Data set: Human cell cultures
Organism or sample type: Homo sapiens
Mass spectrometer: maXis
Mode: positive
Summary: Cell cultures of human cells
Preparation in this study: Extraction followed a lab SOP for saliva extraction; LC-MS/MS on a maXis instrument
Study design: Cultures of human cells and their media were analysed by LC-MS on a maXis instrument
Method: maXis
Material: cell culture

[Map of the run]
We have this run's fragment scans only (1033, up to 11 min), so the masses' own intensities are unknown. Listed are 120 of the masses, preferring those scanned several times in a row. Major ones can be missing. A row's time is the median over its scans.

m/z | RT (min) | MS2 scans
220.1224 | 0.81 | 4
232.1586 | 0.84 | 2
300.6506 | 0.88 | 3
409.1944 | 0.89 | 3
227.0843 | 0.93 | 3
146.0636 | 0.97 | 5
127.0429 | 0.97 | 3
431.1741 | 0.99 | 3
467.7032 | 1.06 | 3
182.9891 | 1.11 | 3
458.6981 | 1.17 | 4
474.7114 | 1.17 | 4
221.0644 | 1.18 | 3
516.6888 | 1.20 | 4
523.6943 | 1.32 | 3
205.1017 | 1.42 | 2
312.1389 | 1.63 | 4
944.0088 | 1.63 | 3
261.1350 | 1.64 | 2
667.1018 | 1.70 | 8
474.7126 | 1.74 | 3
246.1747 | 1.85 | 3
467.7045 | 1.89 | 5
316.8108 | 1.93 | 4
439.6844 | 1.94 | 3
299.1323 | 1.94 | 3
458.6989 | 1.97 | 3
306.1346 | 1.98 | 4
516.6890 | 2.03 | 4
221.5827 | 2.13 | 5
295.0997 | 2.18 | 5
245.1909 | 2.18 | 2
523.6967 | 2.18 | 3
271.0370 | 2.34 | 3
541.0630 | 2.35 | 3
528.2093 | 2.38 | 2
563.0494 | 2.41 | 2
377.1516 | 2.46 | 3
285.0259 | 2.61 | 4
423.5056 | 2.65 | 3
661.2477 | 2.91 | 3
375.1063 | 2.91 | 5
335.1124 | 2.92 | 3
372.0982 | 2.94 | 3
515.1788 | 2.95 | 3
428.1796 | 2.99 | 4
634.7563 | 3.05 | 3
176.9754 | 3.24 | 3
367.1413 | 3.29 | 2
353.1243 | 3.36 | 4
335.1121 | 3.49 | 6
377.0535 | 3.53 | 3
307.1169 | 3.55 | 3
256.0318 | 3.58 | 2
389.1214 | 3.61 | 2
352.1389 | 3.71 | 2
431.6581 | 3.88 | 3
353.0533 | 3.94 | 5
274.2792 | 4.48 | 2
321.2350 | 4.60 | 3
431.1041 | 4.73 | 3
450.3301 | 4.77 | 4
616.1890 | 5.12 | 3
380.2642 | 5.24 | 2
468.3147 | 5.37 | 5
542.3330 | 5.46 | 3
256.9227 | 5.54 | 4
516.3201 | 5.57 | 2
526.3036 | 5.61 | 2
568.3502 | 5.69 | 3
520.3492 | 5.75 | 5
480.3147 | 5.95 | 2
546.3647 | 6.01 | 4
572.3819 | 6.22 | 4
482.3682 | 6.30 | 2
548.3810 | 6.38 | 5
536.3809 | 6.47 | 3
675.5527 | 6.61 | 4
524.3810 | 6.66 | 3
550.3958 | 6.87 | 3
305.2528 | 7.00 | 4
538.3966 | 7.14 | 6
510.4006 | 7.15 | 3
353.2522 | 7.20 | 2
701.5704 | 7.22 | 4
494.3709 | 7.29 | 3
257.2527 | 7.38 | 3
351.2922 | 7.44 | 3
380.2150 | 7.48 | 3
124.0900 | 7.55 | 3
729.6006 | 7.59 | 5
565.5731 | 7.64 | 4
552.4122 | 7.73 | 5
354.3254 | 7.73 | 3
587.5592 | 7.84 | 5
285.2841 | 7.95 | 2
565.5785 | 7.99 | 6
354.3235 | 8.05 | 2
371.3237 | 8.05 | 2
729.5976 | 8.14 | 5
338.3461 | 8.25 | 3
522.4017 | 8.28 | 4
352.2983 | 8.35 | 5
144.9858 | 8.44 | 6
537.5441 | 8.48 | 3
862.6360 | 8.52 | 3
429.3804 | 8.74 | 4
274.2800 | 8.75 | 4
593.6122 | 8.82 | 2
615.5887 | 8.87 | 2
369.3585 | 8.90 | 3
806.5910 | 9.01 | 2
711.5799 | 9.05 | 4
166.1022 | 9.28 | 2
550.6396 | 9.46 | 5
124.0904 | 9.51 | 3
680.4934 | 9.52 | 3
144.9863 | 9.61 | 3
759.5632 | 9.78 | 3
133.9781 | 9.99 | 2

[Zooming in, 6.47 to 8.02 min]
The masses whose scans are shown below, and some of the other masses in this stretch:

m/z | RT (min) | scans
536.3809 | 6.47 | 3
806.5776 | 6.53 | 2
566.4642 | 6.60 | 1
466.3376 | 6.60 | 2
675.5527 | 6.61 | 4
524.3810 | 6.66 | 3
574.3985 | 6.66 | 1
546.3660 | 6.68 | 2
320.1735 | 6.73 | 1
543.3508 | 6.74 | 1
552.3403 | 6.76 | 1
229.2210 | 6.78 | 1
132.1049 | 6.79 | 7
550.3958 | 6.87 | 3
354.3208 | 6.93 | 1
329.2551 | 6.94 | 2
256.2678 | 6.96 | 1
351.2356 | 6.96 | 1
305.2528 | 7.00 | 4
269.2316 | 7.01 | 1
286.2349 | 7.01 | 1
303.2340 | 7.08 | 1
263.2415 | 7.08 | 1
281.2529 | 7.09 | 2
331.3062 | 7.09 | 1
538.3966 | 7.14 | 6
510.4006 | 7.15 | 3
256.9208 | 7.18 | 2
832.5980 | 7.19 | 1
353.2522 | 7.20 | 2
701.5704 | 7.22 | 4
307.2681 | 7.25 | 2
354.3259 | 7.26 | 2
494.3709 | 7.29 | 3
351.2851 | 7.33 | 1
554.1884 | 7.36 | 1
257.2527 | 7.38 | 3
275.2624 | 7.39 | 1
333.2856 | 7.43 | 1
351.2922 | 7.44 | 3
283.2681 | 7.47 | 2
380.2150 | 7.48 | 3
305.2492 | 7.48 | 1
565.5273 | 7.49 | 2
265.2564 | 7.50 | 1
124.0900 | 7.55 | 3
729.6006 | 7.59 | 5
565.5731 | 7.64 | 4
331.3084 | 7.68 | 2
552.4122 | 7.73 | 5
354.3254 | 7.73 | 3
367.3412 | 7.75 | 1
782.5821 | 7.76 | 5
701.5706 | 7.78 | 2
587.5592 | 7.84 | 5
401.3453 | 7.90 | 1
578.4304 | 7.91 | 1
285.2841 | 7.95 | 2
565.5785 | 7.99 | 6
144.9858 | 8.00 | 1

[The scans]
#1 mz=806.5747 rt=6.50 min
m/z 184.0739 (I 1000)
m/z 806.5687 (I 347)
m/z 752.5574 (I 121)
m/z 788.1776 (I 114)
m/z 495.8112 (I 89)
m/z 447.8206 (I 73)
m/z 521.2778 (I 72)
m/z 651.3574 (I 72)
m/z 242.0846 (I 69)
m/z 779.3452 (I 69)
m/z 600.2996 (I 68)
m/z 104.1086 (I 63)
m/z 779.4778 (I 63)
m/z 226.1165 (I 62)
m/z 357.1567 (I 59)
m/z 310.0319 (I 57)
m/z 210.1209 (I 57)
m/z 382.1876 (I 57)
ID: Lipid: PC 38:6 (C46H80NO8P, [M+H]+). Sum composition; the individual chains are not resolved.
Peak assignments:
- m/z 104.1086 C5H14NO+
- m/z 184.0739 C5H15NO4P+
- m/z 242.0846 C14H12NO3+
- m/z 806.5687 precursor

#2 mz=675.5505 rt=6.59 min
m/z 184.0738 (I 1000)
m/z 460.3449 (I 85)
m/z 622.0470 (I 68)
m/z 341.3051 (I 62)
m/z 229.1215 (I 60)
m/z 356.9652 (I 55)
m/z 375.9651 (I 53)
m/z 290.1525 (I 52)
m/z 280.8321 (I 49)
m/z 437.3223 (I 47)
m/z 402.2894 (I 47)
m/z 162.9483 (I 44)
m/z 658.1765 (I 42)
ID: SM 32:1;O2, C37H75N2O6P, [M+H]+; sphingomyelin by its class-specific fragments. Sum composition; the individual chains are not resolved.
Peak assignments:
- m/z 184.0738 C5H15NO4P+
- m/z 341.3051 C21H41O3+

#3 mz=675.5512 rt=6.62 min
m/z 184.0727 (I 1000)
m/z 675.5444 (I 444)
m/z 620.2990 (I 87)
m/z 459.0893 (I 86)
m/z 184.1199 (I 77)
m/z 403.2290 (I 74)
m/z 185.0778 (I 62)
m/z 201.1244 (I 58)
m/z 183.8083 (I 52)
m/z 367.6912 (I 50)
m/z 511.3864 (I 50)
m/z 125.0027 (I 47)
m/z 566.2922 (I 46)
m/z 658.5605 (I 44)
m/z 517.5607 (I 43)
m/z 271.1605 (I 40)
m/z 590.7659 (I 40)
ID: Fragments are those of a sphingomyelin. Mass fits SM 32:1;O2, C37H75N2O6P, as [M+H]+. Sum composition; the individual chains are not resolved.
Peak assignments:
- m/z 184.0727 C5H15NO4P+
- m/z 201.1244 C9H17N2O3+
- m/z 511.3864 C25H56N2O6P+
- m/z 675.5444 precursor

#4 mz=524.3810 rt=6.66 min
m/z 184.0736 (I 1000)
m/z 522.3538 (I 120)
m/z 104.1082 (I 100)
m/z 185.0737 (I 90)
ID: Composition C26H55NO7P+; not identified further.
Peak assignments:
- m/z 104.1082 C5H14NO+
- m/z 184.0736 C5H15NO4P+

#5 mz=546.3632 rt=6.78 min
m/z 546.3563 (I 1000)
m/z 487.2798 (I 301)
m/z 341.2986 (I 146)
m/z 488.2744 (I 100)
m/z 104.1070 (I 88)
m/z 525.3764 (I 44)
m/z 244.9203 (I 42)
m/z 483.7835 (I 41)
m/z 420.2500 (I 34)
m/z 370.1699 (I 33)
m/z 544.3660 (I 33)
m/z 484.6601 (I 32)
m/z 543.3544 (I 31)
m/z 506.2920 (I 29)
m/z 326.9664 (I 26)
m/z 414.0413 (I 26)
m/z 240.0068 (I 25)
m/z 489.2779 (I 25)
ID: A weak lead: LPC 18:0, C26H54NO7P, [M+Na]+. A better scan would help confirm this.
Peak assignments:
- m/z 104.1070 C5H14NO+
- m/z 487.2798 C23H45NaO7P+ (C3H9N lost)
- m/z 488.2744 C22H44NNaO7P+ (C4H10 lost)
- m/z 546.3563 precursor

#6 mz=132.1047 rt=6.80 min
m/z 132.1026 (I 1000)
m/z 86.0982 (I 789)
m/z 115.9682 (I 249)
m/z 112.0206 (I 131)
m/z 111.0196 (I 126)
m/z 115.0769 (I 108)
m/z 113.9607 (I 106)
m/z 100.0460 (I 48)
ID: Likely formula C6H13NO2 ([M+H]+, ion C6H14NO2+).
Ranked candidates for C6H13NO2 [M+H]+:
- Leucine, CC(C)CC(N)C(=O)O (0.21)
- Isoleucine, CCC(C)C(N)C(=O)O (0.12)
- not listed (0.67)
Peak assignments:
- m/z 86.0982 C5H12N+ (CH2O2 lost)
- m/z 115.0769 C6H11O2+ (NH3 lost)
- m/z 132.1026 precursor

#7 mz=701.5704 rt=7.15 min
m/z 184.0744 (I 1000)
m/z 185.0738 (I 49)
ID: Likely formula C39H77N2O6P ([M+H]+, ion C39H78N2O6P+). Likely class: Sphingolipids.

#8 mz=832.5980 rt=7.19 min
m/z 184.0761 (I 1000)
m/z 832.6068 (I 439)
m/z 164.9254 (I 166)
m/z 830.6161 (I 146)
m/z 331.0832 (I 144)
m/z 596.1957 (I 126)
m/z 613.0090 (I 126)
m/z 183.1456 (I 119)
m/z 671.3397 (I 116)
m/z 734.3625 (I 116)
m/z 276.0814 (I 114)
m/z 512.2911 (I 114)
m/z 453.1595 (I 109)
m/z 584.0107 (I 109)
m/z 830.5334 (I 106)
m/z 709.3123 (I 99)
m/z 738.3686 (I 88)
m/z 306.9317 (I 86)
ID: Ion formula probably C46H84NNaO8P+. Another ion of the same compound would help confirm this.

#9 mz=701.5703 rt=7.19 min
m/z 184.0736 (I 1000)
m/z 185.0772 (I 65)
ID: Likely formula C39H77N2O6P ([M+H]+, ion C39H78N2O6P+).
Peak assignments:
- m/z 184.0736 C5H15NO4P+

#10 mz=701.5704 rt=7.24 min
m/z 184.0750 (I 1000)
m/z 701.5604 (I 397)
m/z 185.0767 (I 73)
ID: Probably SM 34:2;O2, C39H77N2O6P, as [M+H]+. A better scan would help confirm this.

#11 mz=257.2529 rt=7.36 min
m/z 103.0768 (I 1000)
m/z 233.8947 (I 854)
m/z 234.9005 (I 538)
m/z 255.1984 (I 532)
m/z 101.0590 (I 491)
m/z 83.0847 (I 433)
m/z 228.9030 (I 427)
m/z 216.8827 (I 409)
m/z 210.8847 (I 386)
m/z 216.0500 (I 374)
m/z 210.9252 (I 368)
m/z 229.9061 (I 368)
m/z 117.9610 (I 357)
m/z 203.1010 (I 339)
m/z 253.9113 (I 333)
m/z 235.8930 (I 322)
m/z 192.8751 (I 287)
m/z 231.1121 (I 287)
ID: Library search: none. No confident formula.

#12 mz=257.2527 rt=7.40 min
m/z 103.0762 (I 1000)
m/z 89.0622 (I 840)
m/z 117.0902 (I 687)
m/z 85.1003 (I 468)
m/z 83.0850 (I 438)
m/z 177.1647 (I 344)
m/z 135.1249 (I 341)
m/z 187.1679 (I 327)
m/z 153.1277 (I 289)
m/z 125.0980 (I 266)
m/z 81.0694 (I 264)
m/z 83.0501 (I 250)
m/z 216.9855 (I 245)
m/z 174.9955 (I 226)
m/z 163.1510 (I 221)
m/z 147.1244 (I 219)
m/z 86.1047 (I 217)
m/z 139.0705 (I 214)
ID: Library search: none. No confident formula.

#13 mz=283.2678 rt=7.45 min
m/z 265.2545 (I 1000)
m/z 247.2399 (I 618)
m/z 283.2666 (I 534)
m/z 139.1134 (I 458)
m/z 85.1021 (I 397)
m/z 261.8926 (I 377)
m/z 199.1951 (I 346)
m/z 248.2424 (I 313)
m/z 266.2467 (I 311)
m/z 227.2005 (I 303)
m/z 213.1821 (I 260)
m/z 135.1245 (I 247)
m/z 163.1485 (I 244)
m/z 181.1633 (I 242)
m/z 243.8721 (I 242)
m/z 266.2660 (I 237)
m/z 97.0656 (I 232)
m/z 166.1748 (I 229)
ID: Ion formula probably C18H35O2+. A better scan would help confirm this. Much of the strong signal is not assigned to this ion.

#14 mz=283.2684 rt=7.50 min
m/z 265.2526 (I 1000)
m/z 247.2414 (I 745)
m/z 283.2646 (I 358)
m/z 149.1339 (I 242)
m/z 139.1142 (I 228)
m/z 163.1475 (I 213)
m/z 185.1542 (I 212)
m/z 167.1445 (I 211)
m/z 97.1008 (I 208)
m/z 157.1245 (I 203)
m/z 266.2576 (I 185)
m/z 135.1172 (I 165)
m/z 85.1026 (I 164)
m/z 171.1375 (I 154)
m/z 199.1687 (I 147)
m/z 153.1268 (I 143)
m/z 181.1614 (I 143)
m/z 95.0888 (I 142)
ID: Composition C18H35O2+; not identified further.
Peak assignments:
- m/z 85.1026 C6H13+
- m/z 97.1008 C7H13+
- m/z 135.1172 C10H15+
- m/z 139.1142 C9H15O+
- m/z 149.1339 C11H17+
- m/z 153.1268 C10H17O+
- m/z 157.1245 C9H17O2+
- m/z 167.1445 C11H19O+
- m/z 171.1375 C10H19O2+
- m/z 181.1614 C12H21O+
- m/z 185.1542 C11H21O2+ (C7H14 lost)
- m/z 199.1687 C12H23O2+ (C6H12 lost)
- m/z 247.2414 C18H31+ (2 H2O lost)
- m/z 265.2526 C18H33O+ (H2O lost)
- m/z 283.2646 precursor

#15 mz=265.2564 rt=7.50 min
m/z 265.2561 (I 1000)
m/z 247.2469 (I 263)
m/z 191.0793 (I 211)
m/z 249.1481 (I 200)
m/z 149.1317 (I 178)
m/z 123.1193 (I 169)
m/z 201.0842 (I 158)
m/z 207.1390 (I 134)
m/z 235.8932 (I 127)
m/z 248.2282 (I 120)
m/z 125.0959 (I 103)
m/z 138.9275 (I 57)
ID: Ion formula probably C18H33O+. Another ion of the same compound would help confirm this.

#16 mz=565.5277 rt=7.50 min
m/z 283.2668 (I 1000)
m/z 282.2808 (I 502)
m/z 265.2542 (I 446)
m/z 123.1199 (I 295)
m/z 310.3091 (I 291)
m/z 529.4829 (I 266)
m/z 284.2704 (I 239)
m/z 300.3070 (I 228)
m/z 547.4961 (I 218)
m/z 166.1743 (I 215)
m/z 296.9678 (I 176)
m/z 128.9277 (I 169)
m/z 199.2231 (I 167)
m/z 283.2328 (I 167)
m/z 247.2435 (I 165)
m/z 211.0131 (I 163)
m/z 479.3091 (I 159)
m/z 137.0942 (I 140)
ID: Ion formula probably C36H69O4+. A better scan would help confirm this. Much of the strong signal is not assigned to this ion.

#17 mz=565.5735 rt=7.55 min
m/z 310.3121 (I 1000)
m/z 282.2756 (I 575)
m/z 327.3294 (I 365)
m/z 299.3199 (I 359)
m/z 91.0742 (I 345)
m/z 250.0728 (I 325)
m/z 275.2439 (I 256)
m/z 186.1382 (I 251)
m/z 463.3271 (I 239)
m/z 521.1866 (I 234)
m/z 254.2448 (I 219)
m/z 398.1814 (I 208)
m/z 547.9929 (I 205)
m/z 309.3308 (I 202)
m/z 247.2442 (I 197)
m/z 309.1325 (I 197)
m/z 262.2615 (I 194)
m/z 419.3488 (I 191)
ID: Composition C36H73N2O2+; not identified further. A better scan would help confirm this.

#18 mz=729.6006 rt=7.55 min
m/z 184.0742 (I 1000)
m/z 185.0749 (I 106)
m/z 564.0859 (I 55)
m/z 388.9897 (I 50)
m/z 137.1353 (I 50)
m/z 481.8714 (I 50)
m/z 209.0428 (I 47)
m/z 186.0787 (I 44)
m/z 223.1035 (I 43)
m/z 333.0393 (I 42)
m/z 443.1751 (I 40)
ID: Lipid SM 36:2;O2 (C41H81N2O6P, [M+H]+); chains and positions are not fixed. A better scan would help confirm this.
Peak assignments:
- m/z 184.0742 C5H15NO4P+

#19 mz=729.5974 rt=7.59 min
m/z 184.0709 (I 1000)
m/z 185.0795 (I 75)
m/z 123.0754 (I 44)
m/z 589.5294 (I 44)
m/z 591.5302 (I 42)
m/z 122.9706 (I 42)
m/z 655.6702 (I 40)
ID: Composition C41H82N2O6P+; not identified further. Much of the strong signal is not assigned to this ion.

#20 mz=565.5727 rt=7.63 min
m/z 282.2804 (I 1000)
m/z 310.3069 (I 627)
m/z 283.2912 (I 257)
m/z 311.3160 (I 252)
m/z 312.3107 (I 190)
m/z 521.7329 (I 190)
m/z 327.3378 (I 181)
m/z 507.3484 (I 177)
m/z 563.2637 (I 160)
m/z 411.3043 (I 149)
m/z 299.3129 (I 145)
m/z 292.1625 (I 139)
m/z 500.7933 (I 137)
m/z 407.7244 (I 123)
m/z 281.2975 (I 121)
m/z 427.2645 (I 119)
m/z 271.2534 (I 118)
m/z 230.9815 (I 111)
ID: Composition C36H73N2O2+; not identified further. A better scan would help confirm this.

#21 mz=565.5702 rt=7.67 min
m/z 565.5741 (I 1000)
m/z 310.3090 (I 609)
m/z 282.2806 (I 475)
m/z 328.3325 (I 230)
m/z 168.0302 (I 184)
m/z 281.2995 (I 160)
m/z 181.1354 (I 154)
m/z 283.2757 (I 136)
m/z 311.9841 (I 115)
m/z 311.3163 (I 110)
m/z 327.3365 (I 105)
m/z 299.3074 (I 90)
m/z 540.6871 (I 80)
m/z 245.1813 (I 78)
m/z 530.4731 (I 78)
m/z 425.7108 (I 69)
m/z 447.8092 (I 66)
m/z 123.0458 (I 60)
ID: Ion formula probably C36H73N2O2+.
Ranked candidates for C36H72N2O2 [M+H]+:
- N-[2-(hexadecanoylamino)ethyl]octadecanamide, CCCCCCCCCCCCCCCCCC(=O)NCCNC(=O)CCCCCCCCCCCCCCC (0.34)
- N-[4-(hexadecanoylamino)butyl]hexadecanamide, CCCCCCCCCCCCCCCC(=O)NCCCCNC(=O)CCCCCCCCCCCCCCC (0.06)
- not listed (0.60)
Peak assignments:
- m/z 123.0458 C7H7O2+
- m/z 181.1354 C10H17N2O+
- m/z 281.2995 C18H37N2+
- m/z 282.2806 C18H36NO+
- m/z 283.2757 C17H35N2O+
- m/z 299.3074 C18H39N2O+
- m/z 310.3090 C20H40NO+
- m/z 327.3365 C20H43N2O+
- m/z 565.5741 precursor

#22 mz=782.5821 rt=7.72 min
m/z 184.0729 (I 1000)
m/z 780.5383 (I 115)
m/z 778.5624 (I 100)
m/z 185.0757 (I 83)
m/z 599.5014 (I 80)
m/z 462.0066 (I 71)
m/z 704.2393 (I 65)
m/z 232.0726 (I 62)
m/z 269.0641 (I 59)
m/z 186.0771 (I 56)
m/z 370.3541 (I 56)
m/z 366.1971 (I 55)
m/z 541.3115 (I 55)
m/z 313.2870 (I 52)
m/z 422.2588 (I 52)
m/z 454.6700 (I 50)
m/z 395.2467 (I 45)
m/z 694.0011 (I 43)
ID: A weak lead: PC 36:4, C44H80NO8P, [M+H]+.
Peak assignments:
- m/z 184.0729 C5H15NO4P+
- m/z 232.0726 C9H15NO4P+
- m/z 313.2870 C23H37+

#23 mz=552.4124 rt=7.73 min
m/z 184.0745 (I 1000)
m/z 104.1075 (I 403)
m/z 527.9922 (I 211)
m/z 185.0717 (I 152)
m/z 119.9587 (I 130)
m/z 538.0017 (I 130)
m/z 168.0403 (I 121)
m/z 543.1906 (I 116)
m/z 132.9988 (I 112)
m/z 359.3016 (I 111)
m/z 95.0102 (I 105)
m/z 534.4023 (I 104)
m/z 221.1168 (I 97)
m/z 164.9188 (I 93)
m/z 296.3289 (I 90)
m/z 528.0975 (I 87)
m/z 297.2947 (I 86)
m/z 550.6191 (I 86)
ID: A weak lead: LPC 20:0, C28H58NO7P, [M+H]+. A better scan would help confirm this.
Peak assignments:
- m/z 104.1075 C5H14NO+
- m/z 221.1168 C13H17O3+

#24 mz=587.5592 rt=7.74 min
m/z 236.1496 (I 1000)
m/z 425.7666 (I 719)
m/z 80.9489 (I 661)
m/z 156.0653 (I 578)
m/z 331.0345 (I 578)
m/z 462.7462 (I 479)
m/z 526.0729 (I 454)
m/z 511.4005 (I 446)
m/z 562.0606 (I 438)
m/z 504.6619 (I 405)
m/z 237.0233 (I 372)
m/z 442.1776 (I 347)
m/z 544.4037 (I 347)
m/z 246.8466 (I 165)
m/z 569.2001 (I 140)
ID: Ion formula probably C36H72N2NaO2+. Another ion of the same compound would help confirm this.

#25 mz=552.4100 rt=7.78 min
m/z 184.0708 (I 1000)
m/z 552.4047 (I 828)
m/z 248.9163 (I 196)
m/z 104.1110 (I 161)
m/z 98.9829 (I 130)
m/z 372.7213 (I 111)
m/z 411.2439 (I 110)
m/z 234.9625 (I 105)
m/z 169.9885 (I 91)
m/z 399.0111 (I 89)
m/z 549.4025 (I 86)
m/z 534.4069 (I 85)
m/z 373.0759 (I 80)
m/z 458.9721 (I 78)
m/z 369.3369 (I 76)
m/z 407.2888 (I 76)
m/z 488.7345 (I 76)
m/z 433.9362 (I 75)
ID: Ion formula probably C28H59NO7P+.

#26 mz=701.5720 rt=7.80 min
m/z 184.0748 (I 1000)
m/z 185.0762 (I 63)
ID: A weak lead: SM 34:2;O2, C39H77N2O6P, [M+H]+. A better scan would help confirm this.

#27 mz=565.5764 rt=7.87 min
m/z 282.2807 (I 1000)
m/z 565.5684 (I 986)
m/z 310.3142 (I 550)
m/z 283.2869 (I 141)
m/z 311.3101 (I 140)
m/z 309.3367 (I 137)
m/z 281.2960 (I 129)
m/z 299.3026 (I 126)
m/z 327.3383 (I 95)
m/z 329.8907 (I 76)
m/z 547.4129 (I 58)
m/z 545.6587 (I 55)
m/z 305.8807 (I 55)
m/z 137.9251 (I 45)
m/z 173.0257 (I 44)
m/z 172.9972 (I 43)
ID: Tentatively N-[2-(hexadecanoylamino)ethyl]octadecanamide, CCCCCCCCCCCCCCCCCC(=O)NCCNC(=O)CCCCCCCCCCCCCCC or a related isomer (C36H72N2O2, [M+H]+). A better scan would help confirm this.
Peak assignments:
- m/z 281.2960 C18H37N2+
- m/z 282.2807 C18H36NO+
- m/z 310.3142 C20H40NO+
- m/z 311.3101 C19H39N2O+
- m/z 327.3383 C20H43N2O+
- m/z 565.5684 precursor

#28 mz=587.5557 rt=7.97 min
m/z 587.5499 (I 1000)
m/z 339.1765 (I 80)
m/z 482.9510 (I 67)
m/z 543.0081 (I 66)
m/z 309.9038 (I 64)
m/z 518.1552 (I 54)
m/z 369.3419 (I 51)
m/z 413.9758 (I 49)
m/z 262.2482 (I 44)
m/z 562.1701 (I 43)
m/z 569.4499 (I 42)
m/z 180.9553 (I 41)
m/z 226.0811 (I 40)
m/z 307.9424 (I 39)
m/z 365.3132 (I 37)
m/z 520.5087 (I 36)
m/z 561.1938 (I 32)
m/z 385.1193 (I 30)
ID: Composition C36H72N2NaO2+; not identified further. Another ion of the same compound would help confirm this.

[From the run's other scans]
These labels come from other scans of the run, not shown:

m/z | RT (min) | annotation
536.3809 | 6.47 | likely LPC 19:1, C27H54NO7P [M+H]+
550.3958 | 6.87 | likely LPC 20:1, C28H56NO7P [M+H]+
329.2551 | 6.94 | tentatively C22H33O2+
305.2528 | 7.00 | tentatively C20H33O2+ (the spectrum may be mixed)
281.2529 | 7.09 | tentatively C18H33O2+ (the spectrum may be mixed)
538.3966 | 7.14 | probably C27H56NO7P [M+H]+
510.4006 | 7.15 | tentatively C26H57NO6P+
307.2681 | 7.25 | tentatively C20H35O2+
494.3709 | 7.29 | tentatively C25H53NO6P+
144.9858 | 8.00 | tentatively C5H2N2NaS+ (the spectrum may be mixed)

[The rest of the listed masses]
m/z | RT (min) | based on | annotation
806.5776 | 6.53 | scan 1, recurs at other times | PC 38:6, C46H80NO8P [M+H]+ (perhaps background, or a peak's tail)
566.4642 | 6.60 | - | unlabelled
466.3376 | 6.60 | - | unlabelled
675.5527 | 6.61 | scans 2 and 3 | SM 32:1;O2, C37H75N2O6P [M+H]+
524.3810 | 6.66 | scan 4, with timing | probably [M+H]+ of the molecule that gives 546.3660 (tentatively LPC 18:0)
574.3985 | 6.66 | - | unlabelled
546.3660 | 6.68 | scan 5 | tentatively LPC 18:0, C26H54NO7P [M+Na]+
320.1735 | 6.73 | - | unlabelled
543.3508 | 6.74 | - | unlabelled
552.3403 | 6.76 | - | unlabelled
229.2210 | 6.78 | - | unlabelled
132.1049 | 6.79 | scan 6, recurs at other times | probably C6H13NO2 [M+H]+ (perhaps background, or a peak's tail)
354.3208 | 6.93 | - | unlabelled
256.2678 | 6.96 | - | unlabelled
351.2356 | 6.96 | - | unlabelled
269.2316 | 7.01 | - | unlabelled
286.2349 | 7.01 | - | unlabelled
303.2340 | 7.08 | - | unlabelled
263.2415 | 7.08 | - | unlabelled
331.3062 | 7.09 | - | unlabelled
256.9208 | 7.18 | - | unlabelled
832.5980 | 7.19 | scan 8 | tentatively C46H84NNaO8P+
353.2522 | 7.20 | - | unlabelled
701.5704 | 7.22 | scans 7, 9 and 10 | likely SM 34:2;O2, C39H77N2O6P [M+H]+
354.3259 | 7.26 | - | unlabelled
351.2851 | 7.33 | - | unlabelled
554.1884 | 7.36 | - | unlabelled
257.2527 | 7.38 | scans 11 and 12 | unlabelled
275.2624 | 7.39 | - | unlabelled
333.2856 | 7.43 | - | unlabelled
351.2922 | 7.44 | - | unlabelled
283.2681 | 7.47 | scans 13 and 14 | tentatively C18H35O2+ (the spectrum may be mixed)
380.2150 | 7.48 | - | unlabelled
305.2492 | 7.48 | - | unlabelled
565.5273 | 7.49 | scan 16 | tentatively C36H69O4+ (the spectrum may be mixed)
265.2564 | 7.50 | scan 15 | tentatively C18H33O+
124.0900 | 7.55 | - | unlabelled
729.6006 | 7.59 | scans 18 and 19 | likely SM 36:2;O2, C41H81N2O6P [M+H]+
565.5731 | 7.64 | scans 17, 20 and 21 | probably C36H73N2O2+
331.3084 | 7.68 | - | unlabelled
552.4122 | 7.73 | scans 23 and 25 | tentatively LPC 20:0, C28H58NO7P [M+H]+
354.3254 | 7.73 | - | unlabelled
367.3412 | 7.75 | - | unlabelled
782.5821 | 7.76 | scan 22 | tentatively PC 36:4, C44H80NO8P [M+H]+
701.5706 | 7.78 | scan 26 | tentatively SM 34:2;O2, C39H77N2O6P [M+H]+
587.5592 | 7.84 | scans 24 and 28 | tentatively C36H72N2NaO2+
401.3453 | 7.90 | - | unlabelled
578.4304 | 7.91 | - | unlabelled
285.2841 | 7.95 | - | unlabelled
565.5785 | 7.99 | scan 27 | tentatively N-[2-(hexadecanoylamino)ethyl]octadecanamide or an isomer, C36H72N2O2 [M+H]+, usually a lab contaminant

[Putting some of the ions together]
- At 6.68 min, 2 masses probably come from one molecule, tentatively LPC 18:0 (C26H54NO7P): 546.3660 [M+Na]+ and 524.3810 [M+H]+.